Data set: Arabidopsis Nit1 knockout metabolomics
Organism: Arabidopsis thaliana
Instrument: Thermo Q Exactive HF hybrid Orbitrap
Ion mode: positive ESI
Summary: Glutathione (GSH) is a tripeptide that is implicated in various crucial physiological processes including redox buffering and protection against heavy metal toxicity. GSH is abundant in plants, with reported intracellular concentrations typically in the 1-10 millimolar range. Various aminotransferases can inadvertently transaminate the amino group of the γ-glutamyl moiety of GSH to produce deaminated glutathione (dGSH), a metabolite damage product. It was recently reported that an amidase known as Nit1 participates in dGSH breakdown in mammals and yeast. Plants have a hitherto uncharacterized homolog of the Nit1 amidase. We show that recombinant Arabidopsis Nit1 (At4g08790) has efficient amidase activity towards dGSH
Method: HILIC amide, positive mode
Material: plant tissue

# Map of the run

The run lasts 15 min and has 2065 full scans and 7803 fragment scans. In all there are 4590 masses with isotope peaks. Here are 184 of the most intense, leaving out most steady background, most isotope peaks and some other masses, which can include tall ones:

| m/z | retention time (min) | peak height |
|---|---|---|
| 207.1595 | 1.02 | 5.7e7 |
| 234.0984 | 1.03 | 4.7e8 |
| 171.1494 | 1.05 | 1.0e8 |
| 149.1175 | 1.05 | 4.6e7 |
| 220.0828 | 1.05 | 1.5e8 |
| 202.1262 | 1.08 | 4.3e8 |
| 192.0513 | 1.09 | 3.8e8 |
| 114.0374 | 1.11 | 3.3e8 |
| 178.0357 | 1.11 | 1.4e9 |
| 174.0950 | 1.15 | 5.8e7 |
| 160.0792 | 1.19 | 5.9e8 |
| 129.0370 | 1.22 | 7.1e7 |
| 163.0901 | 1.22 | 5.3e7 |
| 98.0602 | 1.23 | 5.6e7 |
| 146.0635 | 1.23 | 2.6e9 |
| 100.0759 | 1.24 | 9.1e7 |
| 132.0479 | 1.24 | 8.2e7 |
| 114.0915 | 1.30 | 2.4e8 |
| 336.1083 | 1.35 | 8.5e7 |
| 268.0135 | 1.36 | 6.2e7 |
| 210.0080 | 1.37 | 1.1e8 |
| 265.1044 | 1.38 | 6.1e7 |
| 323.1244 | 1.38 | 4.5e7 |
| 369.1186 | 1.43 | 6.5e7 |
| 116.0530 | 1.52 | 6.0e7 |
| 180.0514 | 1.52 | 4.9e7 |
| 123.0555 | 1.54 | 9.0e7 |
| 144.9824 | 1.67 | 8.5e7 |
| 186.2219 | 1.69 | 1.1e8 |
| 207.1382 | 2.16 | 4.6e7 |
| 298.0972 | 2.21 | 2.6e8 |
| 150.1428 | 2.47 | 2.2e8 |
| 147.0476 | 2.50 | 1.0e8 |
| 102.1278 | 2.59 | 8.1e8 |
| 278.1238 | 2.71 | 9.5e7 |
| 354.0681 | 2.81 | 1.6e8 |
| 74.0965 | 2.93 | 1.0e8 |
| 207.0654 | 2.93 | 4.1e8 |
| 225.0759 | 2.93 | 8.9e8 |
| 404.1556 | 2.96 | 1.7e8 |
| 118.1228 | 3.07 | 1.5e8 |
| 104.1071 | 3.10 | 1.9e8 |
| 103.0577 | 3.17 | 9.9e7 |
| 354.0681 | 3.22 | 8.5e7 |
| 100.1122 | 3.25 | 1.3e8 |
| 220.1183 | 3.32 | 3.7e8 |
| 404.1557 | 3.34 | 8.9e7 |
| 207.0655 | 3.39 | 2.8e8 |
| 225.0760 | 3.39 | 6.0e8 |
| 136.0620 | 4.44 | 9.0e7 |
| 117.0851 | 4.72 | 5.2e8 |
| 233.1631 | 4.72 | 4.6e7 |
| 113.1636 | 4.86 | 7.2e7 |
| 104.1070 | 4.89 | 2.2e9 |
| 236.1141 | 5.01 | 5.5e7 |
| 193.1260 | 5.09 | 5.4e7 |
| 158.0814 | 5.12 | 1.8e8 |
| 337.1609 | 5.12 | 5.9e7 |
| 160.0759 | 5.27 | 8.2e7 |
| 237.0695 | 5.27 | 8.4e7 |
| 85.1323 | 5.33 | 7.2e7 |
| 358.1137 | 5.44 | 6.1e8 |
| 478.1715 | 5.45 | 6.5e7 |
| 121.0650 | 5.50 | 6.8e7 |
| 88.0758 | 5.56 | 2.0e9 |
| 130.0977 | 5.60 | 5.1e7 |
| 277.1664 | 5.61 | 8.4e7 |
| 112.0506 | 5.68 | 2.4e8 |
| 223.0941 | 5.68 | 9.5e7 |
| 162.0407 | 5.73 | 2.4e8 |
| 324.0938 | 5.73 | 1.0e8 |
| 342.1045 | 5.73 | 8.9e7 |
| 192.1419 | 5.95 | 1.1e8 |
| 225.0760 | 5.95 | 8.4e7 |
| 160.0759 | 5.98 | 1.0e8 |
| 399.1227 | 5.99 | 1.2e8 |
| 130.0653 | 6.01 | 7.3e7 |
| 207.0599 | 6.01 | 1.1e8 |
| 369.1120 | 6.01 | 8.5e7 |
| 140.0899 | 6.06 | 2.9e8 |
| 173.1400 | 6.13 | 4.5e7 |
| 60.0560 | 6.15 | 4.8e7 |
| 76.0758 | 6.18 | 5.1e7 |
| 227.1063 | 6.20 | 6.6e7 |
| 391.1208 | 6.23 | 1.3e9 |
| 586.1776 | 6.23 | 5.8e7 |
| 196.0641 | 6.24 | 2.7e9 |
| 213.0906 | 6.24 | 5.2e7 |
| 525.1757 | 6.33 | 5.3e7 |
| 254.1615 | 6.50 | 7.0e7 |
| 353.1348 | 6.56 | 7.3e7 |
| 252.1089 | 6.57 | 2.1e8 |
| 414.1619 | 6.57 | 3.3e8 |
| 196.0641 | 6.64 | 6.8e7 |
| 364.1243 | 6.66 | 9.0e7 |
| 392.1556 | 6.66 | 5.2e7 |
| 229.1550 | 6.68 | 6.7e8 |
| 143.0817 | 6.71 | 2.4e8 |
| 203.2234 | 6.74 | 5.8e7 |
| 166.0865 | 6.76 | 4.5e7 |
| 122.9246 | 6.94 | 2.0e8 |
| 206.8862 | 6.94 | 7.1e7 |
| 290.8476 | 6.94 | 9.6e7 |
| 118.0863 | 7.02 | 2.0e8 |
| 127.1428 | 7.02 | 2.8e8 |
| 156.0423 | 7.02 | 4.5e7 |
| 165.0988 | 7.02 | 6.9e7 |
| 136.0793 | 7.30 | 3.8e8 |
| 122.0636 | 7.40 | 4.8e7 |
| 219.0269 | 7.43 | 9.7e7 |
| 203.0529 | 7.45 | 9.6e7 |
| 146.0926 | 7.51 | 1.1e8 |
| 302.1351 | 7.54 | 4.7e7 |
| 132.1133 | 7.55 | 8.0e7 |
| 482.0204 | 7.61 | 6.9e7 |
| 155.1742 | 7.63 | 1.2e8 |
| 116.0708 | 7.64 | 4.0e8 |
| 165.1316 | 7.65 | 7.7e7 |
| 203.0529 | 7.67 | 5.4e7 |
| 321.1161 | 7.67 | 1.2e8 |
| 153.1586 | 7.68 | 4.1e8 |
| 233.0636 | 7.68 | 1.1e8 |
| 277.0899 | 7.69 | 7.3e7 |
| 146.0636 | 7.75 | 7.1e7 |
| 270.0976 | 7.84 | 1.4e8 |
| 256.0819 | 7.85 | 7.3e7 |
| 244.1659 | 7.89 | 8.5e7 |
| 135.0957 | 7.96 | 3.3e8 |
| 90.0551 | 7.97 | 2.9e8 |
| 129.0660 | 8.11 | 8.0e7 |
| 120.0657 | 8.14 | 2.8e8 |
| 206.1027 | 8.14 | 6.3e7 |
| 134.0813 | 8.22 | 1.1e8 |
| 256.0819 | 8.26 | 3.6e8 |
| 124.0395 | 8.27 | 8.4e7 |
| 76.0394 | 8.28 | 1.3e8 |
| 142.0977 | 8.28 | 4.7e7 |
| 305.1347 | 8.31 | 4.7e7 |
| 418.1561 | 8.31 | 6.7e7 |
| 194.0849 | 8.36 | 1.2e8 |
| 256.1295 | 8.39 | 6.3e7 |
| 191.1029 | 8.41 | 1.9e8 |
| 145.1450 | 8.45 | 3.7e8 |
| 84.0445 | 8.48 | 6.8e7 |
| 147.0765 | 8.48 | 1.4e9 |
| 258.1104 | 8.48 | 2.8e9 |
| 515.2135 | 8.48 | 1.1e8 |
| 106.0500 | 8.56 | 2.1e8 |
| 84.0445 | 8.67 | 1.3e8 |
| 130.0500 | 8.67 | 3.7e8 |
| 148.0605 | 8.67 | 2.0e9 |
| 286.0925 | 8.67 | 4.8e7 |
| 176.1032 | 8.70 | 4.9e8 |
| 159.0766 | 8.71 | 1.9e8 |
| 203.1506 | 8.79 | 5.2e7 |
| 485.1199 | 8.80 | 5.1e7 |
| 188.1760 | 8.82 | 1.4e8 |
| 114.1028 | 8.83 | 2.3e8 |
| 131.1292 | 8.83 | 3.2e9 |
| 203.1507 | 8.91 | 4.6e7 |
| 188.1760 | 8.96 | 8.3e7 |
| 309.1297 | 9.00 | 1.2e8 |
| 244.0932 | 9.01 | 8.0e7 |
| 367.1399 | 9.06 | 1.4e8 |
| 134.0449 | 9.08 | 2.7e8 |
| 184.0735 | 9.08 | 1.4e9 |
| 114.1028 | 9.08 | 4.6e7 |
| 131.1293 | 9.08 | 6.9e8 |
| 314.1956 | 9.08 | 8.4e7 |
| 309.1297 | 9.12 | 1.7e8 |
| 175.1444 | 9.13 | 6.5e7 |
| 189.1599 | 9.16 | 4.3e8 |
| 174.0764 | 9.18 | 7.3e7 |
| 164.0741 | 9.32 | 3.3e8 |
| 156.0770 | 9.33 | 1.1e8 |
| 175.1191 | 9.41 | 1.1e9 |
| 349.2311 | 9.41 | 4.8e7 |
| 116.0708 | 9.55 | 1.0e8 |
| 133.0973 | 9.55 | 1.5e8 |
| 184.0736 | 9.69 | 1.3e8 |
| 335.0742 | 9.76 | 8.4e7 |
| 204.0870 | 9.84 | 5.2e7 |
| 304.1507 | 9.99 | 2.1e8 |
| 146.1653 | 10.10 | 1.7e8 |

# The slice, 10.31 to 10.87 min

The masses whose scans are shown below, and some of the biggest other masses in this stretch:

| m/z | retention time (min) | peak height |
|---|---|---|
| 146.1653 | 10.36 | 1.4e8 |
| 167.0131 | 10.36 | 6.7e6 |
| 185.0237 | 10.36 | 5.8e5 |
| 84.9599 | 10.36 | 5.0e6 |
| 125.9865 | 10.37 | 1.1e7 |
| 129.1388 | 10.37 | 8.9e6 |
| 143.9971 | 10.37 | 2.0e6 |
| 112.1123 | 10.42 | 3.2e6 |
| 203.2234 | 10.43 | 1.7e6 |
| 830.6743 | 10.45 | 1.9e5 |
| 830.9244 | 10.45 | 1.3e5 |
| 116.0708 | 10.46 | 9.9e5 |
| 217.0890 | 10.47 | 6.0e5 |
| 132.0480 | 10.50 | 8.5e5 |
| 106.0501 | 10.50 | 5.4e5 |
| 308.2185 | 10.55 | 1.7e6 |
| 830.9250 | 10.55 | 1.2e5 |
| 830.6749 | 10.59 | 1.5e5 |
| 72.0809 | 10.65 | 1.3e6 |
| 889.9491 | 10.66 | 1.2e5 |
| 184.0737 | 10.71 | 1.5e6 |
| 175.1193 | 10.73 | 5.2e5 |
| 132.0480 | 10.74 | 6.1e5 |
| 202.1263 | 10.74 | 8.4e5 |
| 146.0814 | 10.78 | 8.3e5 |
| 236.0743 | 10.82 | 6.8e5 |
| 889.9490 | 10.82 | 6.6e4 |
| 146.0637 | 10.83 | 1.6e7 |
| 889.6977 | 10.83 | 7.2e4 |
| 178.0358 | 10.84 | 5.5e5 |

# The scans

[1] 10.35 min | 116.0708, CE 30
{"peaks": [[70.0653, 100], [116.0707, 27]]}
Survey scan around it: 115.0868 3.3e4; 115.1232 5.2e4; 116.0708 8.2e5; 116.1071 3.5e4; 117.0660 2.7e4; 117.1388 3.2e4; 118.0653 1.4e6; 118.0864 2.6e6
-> Ion formula C5H10NO2+; adduct and structure open. Likely class: Carboxylic acids and derivatives. Possibly formed in the source.
Peak formulas, by exact mass:
70.0653 C4H8N+ (CH2O2 lost)
116.0707 C5H10NO2+ (precursor)

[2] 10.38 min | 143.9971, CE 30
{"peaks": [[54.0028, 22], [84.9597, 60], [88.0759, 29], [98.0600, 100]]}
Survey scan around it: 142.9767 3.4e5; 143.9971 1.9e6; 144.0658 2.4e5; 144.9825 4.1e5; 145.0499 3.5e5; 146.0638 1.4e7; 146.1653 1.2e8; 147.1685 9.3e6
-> Reads as inorganic or metal-containing ion. A better scan would help confirm this.

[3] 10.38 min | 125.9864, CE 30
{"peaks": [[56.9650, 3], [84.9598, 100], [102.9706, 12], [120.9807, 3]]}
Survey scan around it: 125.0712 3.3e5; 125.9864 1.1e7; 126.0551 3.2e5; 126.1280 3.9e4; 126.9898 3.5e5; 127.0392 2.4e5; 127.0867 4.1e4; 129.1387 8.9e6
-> Probably not a sample metabolite as such: calcium adduct ion, CaC3H4NO2+.

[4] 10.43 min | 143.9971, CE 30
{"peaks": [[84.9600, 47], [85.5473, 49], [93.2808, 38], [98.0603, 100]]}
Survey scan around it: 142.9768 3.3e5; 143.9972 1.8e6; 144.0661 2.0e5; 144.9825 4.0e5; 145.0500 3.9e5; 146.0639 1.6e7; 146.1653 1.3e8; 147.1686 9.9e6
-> Reads as inorganic or metal-containing ion. A better scan would help confirm this.

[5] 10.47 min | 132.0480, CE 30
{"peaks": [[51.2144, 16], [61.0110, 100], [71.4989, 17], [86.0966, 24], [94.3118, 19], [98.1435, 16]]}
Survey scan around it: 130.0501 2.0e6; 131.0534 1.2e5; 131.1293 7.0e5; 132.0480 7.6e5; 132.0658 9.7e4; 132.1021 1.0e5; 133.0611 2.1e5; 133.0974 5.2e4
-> Ion formula C5H10NOS+; adduct and structure open.
Peak formulas, by exact mass:
61.0110 C2H5S+ (C3H5NO lost)

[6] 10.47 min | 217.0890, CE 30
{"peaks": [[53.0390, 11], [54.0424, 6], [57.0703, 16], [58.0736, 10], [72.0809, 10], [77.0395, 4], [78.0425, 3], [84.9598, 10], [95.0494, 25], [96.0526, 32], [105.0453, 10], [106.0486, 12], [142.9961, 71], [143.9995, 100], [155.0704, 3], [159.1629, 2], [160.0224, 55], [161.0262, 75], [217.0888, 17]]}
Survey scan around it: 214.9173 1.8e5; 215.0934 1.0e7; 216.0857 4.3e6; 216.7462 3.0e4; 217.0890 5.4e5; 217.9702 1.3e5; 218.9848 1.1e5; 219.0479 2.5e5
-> Probably not a sample metabolite as such: magnesium adduct ion, MgC4H16N3O4Na+.

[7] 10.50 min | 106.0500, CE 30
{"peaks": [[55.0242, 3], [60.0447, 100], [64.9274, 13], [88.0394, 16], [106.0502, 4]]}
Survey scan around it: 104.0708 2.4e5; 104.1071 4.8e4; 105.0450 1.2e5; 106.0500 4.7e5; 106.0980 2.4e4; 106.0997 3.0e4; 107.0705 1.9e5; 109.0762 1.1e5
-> [M+H]+ of C3H7NO3; best candidate, uncertain: SERINE, NC(CO)C(=O)O. Likely class: Carboxylic acids and derivatives.
Peak formulas, by exact mass:
60.0447 C2H6NO+ (CH2O2 lost)
88.0394 C3H6NO2+ (H2O lost)
106.0502 C3H8NO3+ (precursor)
Chance of each structure for C3H7NO3 [M+H]+:
SERINE, NC(CO)C(=O)O 62%
none of these 38%

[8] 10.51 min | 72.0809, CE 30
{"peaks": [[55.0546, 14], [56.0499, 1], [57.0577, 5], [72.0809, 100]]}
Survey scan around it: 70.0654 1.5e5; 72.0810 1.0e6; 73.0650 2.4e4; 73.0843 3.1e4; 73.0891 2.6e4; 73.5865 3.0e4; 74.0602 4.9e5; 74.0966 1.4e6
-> Ion formula probably C4H10N+. Possibly formed in the source.
Peak formulas, by exact mass:
55.0546 C4H7+ (NH3 lost)
56.0499 C3H6N+ (CH4 lost)
72.0809 C4H10N+ (precursor)

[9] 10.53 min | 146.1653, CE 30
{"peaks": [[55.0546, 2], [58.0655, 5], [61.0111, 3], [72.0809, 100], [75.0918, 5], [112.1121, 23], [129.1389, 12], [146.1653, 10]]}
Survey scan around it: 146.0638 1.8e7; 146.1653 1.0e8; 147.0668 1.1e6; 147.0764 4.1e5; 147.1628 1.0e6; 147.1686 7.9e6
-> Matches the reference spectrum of spermidine. Formula C7H19N3, ion [M+H]+, structure NCCCCNCCCN. (Organic nitrogen compounds / Organonitrogen compounds).
Peak formulas, by exact mass:
55.0546 C4H7+
58.0655 C3H8N+ (C4H12N2 lost)
72.0809 C4H10N+ (piece *CCCCN)
75.0918 C3H11N2+ (C4H9N lost)
129.1389 C7H17N2+ (NH3 lost)
146.1653 C7H20N3+ (precursor)

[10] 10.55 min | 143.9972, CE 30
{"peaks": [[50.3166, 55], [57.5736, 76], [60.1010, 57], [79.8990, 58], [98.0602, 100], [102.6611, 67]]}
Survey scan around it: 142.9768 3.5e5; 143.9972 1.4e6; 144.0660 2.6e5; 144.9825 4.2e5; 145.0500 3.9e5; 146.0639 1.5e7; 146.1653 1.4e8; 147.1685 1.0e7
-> Reads as inorganic or metal-containing ion. A better scan would help confirm this.

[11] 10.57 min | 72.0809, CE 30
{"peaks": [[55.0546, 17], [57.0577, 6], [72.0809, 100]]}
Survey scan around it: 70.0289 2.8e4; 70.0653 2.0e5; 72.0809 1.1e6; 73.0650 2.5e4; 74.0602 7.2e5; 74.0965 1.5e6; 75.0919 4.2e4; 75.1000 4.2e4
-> Ion formula C4H10N+; adduct and structure open. Possibly formed in the source.
Peak formulas, by exact mass:
55.0546 C4H7+ (NH3 lost)
72.0809 C4H10N+ (precursor)

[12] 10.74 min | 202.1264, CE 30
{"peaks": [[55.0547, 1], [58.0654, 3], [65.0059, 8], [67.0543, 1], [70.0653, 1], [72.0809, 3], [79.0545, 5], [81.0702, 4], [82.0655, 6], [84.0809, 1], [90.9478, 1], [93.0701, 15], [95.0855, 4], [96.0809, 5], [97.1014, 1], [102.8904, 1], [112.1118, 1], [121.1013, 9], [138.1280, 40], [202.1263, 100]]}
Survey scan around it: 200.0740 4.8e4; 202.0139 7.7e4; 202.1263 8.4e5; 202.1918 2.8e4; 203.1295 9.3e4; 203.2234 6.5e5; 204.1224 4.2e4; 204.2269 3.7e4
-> [M+H]+ of C10H19NOS. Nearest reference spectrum 9-methanesulfinylnonanenitrile, CS(=O)CCCCCCCCC#N; the fit is partial, so an isomer is as likely.
Peak formulas, by exact mass:
79.0545 C6H7+
81.0702 C6H9+ (C4H11NOS lost)
82.0655 C5H8N+ (C5H12OS lost)
93.0701 C7H9+
95.0855 C7H11+ (C3H9NOS lost)
96.0809 C6H10N+ (C4H10OS lost)
121.1013 C9H13+
138.1280 C9H16N+ (CH4OS lost)
202.1263 C10H20NOS+ (precursor)

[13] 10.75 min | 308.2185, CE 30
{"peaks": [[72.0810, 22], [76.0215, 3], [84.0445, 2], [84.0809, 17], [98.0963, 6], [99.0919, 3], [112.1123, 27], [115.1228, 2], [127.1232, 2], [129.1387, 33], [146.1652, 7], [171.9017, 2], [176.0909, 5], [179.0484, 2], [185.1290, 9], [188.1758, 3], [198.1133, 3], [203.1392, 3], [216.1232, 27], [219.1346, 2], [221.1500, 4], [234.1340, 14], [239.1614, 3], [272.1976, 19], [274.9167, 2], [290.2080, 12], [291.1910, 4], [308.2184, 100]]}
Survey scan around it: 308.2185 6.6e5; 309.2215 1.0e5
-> C13H30N3O5+; most likely C13H29N3O5 as [M+H]+. No structure assigned. Likely class: Organooxygen compounds.
Peak formulas, by exact mass:
72.0810 C4H10N+
84.0445 C4H6NO+
84.0809 C5H10N+
98.0963 C6H12N+
99.0919 C5H11N2+
112.1123 C7H14N+ (C6H16N2O5 lost)
115.1228 C6H15N2+ (C7H15NO5 lost)
127.1232 C7H15N2+ (C6H15NO5 lost)
129.1387 C7H17N2+ (C6H13NO5 lost)
146.1652 C7H20N3+ (C6H10O5 lost)
188.1758 C9H22N3O+ (C4H8O4 lost)
198.1133 C10H16NO3+
203.1392 C9H19N2O3+ (C4H11NO2 lost)
216.1232 C10H18NO4+
219.1346 C9H19N2O4+ (C4H11NO lost)
221.1500 C9H21N2O4+ (C4H9NO lost)
234.1340 C10H20NO5+ (C3H10N2 lost)
239.1614 C9H23N2O5+ (C4H7N lost)
272.1976 C13H26N3O3+ (2 H2O lost)
290.2080 C13H28N3O4+ (H2O lost)
291.1910 C13H27N2O5+ (NH3 lost)
308.2184 C13H30N3O5+ (precursor)

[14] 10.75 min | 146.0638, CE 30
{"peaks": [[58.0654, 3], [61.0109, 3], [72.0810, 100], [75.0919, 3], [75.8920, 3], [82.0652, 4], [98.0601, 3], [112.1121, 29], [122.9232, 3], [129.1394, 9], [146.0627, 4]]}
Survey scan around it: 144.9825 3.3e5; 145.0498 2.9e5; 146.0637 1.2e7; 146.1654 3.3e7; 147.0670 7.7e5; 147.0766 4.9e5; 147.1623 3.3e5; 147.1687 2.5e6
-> C6H12NOS+; most likely C6H11NOS as [M+H]+. No structure assigned.
Peak formulas, by exact mass:
72.0810 C4H10N+ (C2H2OS lost)
146.0627 C6H12NOS+ (precursor)
Chance of each structure for C6H11NOS [M+H]+:
2-propan-2-yl-1,3-thiazolidin-4-one, CC(C)C1NC(=O)CS1 12%
6,6-dimethylthiomorpholin-3-one, CC1(C)CNC(=O)CS1 5%
2-propyl-1,3-thiazolidin-4-one, CCCC1NC(=O)CS1 4%
none of these 79%

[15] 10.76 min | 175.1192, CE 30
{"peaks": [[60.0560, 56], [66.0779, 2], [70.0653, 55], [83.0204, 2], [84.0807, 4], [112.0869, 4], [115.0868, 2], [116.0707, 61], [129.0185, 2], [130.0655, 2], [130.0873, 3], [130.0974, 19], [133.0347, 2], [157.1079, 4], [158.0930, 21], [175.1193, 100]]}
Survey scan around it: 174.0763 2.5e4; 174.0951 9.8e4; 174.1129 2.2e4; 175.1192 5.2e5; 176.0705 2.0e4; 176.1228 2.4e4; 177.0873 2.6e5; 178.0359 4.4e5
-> C6H14N4O2, seen as [M+H]+. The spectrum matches Arginine, NC(N)=NCCCC(N)C(=O)O (MSI level 2). No standard was run, so an isomer is possible. Compound class: Organic acids and derivatives / Carboxylic acids and derivatives.
Peak formulas, by exact mass:
70.0653 C4H8N+ (C2H7N3O2 lost)
112.0869 C5H10N3+ (CH5NO2 lost)
115.0868 C5H11N2O+ (CH4N2O lost)
116.0707 C5H10NO2+ (piece *CCCC(N)C(=O)O)
130.0974 C5H12N3O+ (CH3NO lost)
157.1079 C6H13N4O+ (H2O lost)
158.0930 C6H12N3O2+ (NH3 lost)
175.1193 C6H15N4O2+ (precursor)

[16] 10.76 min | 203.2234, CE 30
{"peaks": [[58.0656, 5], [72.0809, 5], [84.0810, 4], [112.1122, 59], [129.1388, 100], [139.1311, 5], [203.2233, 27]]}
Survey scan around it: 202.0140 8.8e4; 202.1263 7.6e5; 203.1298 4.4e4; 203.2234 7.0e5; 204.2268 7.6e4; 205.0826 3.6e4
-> C10H26N4, seen as [M+H]+. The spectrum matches Spermine, C(CCCNCCCN)NCCCN (MSI level 2). No standard was run, so an isomer is possible. Class: Organonitrogen compounds.
Peak formulas, by exact mass:
58.0656 C3H8N+ (C7H19N3 lost)
72.0809 C4H10N+ (C6H17N3 lost)
84.0810 C5H10N+
129.1388 C7H17N2+ (piece *CCCCNCCCN)
203.2233 C10H27N4+ (precursor)

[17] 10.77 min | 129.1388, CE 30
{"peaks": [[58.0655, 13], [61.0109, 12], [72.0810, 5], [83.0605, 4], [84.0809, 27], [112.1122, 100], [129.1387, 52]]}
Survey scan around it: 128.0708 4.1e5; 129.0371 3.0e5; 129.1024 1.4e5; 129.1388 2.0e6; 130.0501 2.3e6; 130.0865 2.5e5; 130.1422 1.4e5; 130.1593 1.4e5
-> This mass peaks at the same time as that of scan 9, and the two masses fit one molecule, C7H19N3, as [M+H]+ there and [M+H-NH3]+ here. That would make the ion C7H17N2+.
Peak formulas, by exact mass:
58.0655 C3H8N+ (C4H9N lost)
72.0810 C4H10N+ (C3H7N lost)
84.0809 C5H10N+ (C2H7N lost)
112.1122 C7H14N+ (NH3 lost)
129.1387 C7H17N2+ (precursor)

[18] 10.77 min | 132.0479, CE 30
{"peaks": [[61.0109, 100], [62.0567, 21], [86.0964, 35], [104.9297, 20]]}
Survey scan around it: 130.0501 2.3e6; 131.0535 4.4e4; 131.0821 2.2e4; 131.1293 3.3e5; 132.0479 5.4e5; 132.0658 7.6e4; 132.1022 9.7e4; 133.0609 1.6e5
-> Ion formula C5H10NOS+; adduct and structure open.
Peak formulas, by exact mass:
61.0109 C2H5S+ (C3H5NO lost)
Chance of each structure for C5H11NO2S [M+H-H2O]+:
2-aminoethyl 3-sulfanylpropanoate, NCCOC(=O)CCS 21%
2-aminoethyl 2-sulfanylpropanoate, CC(S)C(=O)OCCN 8%
Methionine, CSCCC(N)C(=O)O 4%
none of these 67%

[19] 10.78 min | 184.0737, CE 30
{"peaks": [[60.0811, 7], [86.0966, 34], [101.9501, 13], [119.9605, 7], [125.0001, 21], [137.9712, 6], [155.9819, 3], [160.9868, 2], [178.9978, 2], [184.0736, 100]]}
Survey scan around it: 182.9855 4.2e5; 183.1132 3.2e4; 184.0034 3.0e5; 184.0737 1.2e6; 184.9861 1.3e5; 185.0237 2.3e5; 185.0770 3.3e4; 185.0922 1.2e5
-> Best structure, with high confidence: Phosphocholine, C[N+](C)(C)CCOP(=O)([O-])O (C5H15NO4P, [M]+).
Peak formulas, by exact mass:
60.0811 C3H10N+ protonated trimethylamine
86.0966 C5H12N+ (H3PO4 lost)
125.0001 C2H6O4P+ (C3H9N lost)
184.0736 C5H15NO4P+ (precursor)
Chance of each structure for C5H14NO4P [M]+:
Phosphocholine, C[N+](C)(C)CCOP(=O)([O-])O 98%
none of these 2%

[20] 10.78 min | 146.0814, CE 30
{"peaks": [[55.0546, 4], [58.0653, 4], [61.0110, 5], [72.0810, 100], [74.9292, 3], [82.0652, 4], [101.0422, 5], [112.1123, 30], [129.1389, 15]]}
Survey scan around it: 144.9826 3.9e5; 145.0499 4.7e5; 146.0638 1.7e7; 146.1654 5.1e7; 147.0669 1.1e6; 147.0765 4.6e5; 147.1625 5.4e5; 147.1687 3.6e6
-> C6H12NO3+; most likely C6H11NO3 as [M+H]+. No structure assigned. Likely class: Carboxylic acids and derivatives.
Peak formulas, by exact mass:
58.0653 C3H8N+ (C3H4O3 lost)
72.0810 C4H10N+ (C2H2O3 lost)
82.0652 C5H8N+ (CH2O2 + H2O lost)

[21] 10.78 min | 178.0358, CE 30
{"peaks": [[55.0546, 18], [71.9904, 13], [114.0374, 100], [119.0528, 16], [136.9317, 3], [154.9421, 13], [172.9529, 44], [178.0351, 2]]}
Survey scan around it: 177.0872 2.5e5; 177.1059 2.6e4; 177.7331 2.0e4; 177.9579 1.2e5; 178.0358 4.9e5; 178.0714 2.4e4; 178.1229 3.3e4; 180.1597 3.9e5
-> sulforaphane, C[S+]([O-])CCCCN=C=S or a close isomer (C6H11NOS2, [M+H]+). Likely class: Sulfoxides.
Peak formulas, by exact mass:
55.0546 C4H7+ (C2H5NOS2 lost)
71.9904 C2H2NS+ (C4H10OS lost)
114.0374 C5H8NS+ (CH4OS lost)
119.0528 C5H11OS+ (CHNS lost)
178.0351 C6H12NOS2+ (precursor)
Chance of each structure for C6H11NOS2 [M+H]+:
sulforaphane, C[S+]([O-])CCCCN=C=S 45%
none of these 55%

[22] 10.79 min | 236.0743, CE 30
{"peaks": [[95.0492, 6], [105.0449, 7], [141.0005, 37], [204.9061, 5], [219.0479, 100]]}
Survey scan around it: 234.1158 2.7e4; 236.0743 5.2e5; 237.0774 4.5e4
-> Best structure, with high confidence: Diphenylsulfone, O=S(=O)(c1ccccc1)c1ccccc1 (C12H10O2S, [M+NH4]+).
Peak formulas, by exact mass:
95.0492 C6H7O+ (C6H7NOS lost)
141.0005 C6H5O2S+ (piece *S(=O)(=O)c1ccccc1)
219.0479 C12H11O2S+ (NH3 lost)
Chance of each structure for C12H10O2S [M+NH4]+:
Diphenylsulfone, O=S(=O)(c1ccccc1)c1ccccc1 95%
none of these 5%

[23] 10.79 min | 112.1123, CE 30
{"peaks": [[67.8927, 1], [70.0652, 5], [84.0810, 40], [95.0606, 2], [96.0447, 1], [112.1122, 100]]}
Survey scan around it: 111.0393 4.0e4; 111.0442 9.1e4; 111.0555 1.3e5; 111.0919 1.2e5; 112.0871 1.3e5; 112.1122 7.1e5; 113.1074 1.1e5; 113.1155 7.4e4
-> Ion formula C7H14N+; adduct and structure open. Possibly formed in the source.
Peak formulas, by exact mass:
70.0652 C4H8N+ (C3H6 lost)
84.0810 C5H10N+ (C2H4 lost)
112.1122 C7H14N+ (precursor)

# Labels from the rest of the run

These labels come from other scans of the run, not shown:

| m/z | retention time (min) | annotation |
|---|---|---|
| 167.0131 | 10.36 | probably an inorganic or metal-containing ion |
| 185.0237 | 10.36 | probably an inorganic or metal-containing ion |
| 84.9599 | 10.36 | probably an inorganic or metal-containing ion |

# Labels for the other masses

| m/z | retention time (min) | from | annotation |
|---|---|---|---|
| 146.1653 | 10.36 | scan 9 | putatively spermidine, C7H19N3 [M+H]+ |
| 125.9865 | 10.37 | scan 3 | probably a calcium adduct ion |
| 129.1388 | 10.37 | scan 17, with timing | probably [M+H-NH3]+ of the molecule that gives 146.1653 (putatively spermidine) |
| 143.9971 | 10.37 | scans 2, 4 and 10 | probably an inorganic or metal-containing ion |
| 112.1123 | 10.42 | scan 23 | C7H14N+ |
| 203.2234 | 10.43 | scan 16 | putatively Spermine, C10H26N4 [M+H]+ |
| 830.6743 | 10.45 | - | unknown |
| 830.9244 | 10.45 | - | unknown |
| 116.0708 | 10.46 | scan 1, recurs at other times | C5H10NO2+ (perhaps background, or a peak's tail) |
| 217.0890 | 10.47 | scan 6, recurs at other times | probably a magnesium adduct ion (perhaps background, or a peak's tail) |
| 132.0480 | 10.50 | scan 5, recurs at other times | C5H10NOS+ (perhaps background, or a peak's tail) |
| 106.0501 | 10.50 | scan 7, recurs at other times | tentatively SERINE, C3H7NO3 [M+H]+ (perhaps background, or a peak's tail) |
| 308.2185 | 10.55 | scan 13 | probably C13H29N3O5 [M+H]+ |
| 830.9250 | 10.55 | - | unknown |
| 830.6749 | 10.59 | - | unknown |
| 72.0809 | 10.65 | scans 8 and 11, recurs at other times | tentatively C4H10N+ (perhaps background, or a peak's tail) |
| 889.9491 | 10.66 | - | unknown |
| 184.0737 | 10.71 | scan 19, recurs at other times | Phosphocholine, C5H15NO4P [M]+ (perhaps background, or a peak's tail) |
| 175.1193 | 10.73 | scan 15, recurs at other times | putatively Arginine, C6H14N4O2 [M+H]+ (perhaps background, or a peak's tail) |
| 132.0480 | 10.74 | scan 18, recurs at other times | C5H10NOS+ (perhaps background, or a peak's tail) |
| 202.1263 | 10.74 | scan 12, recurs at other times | tentatively 9-methanesulfinylnonanenitrile or an isomer, C10H19NOS [M+H]+ (perhaps background, or a peak's tail) |
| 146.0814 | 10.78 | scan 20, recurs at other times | probably C6H11NO3 [M+H]+ (perhaps background, or a peak's tail) |
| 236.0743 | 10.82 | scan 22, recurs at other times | Diphenylsulfone, C12H10O2S [M+NH4]+, usually a lab contaminant (perhaps background, or a peak's tail) |
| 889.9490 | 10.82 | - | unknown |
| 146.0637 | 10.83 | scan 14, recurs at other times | probably C6H11NOS [M+H]+ (perhaps background, or a peak's tail) |
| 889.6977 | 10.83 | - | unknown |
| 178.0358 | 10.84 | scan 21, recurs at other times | sulforaphane or an isomer, C6H11NOS2 [M+H]+ (perhaps background, or a peak's tail) |

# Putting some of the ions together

- At 10.36 min, 2 masses probably come from one molecule, putatively spermidine (C7H19N3): 146.1653 [M+H]+ and 129.1388 [M+H-NH3]+.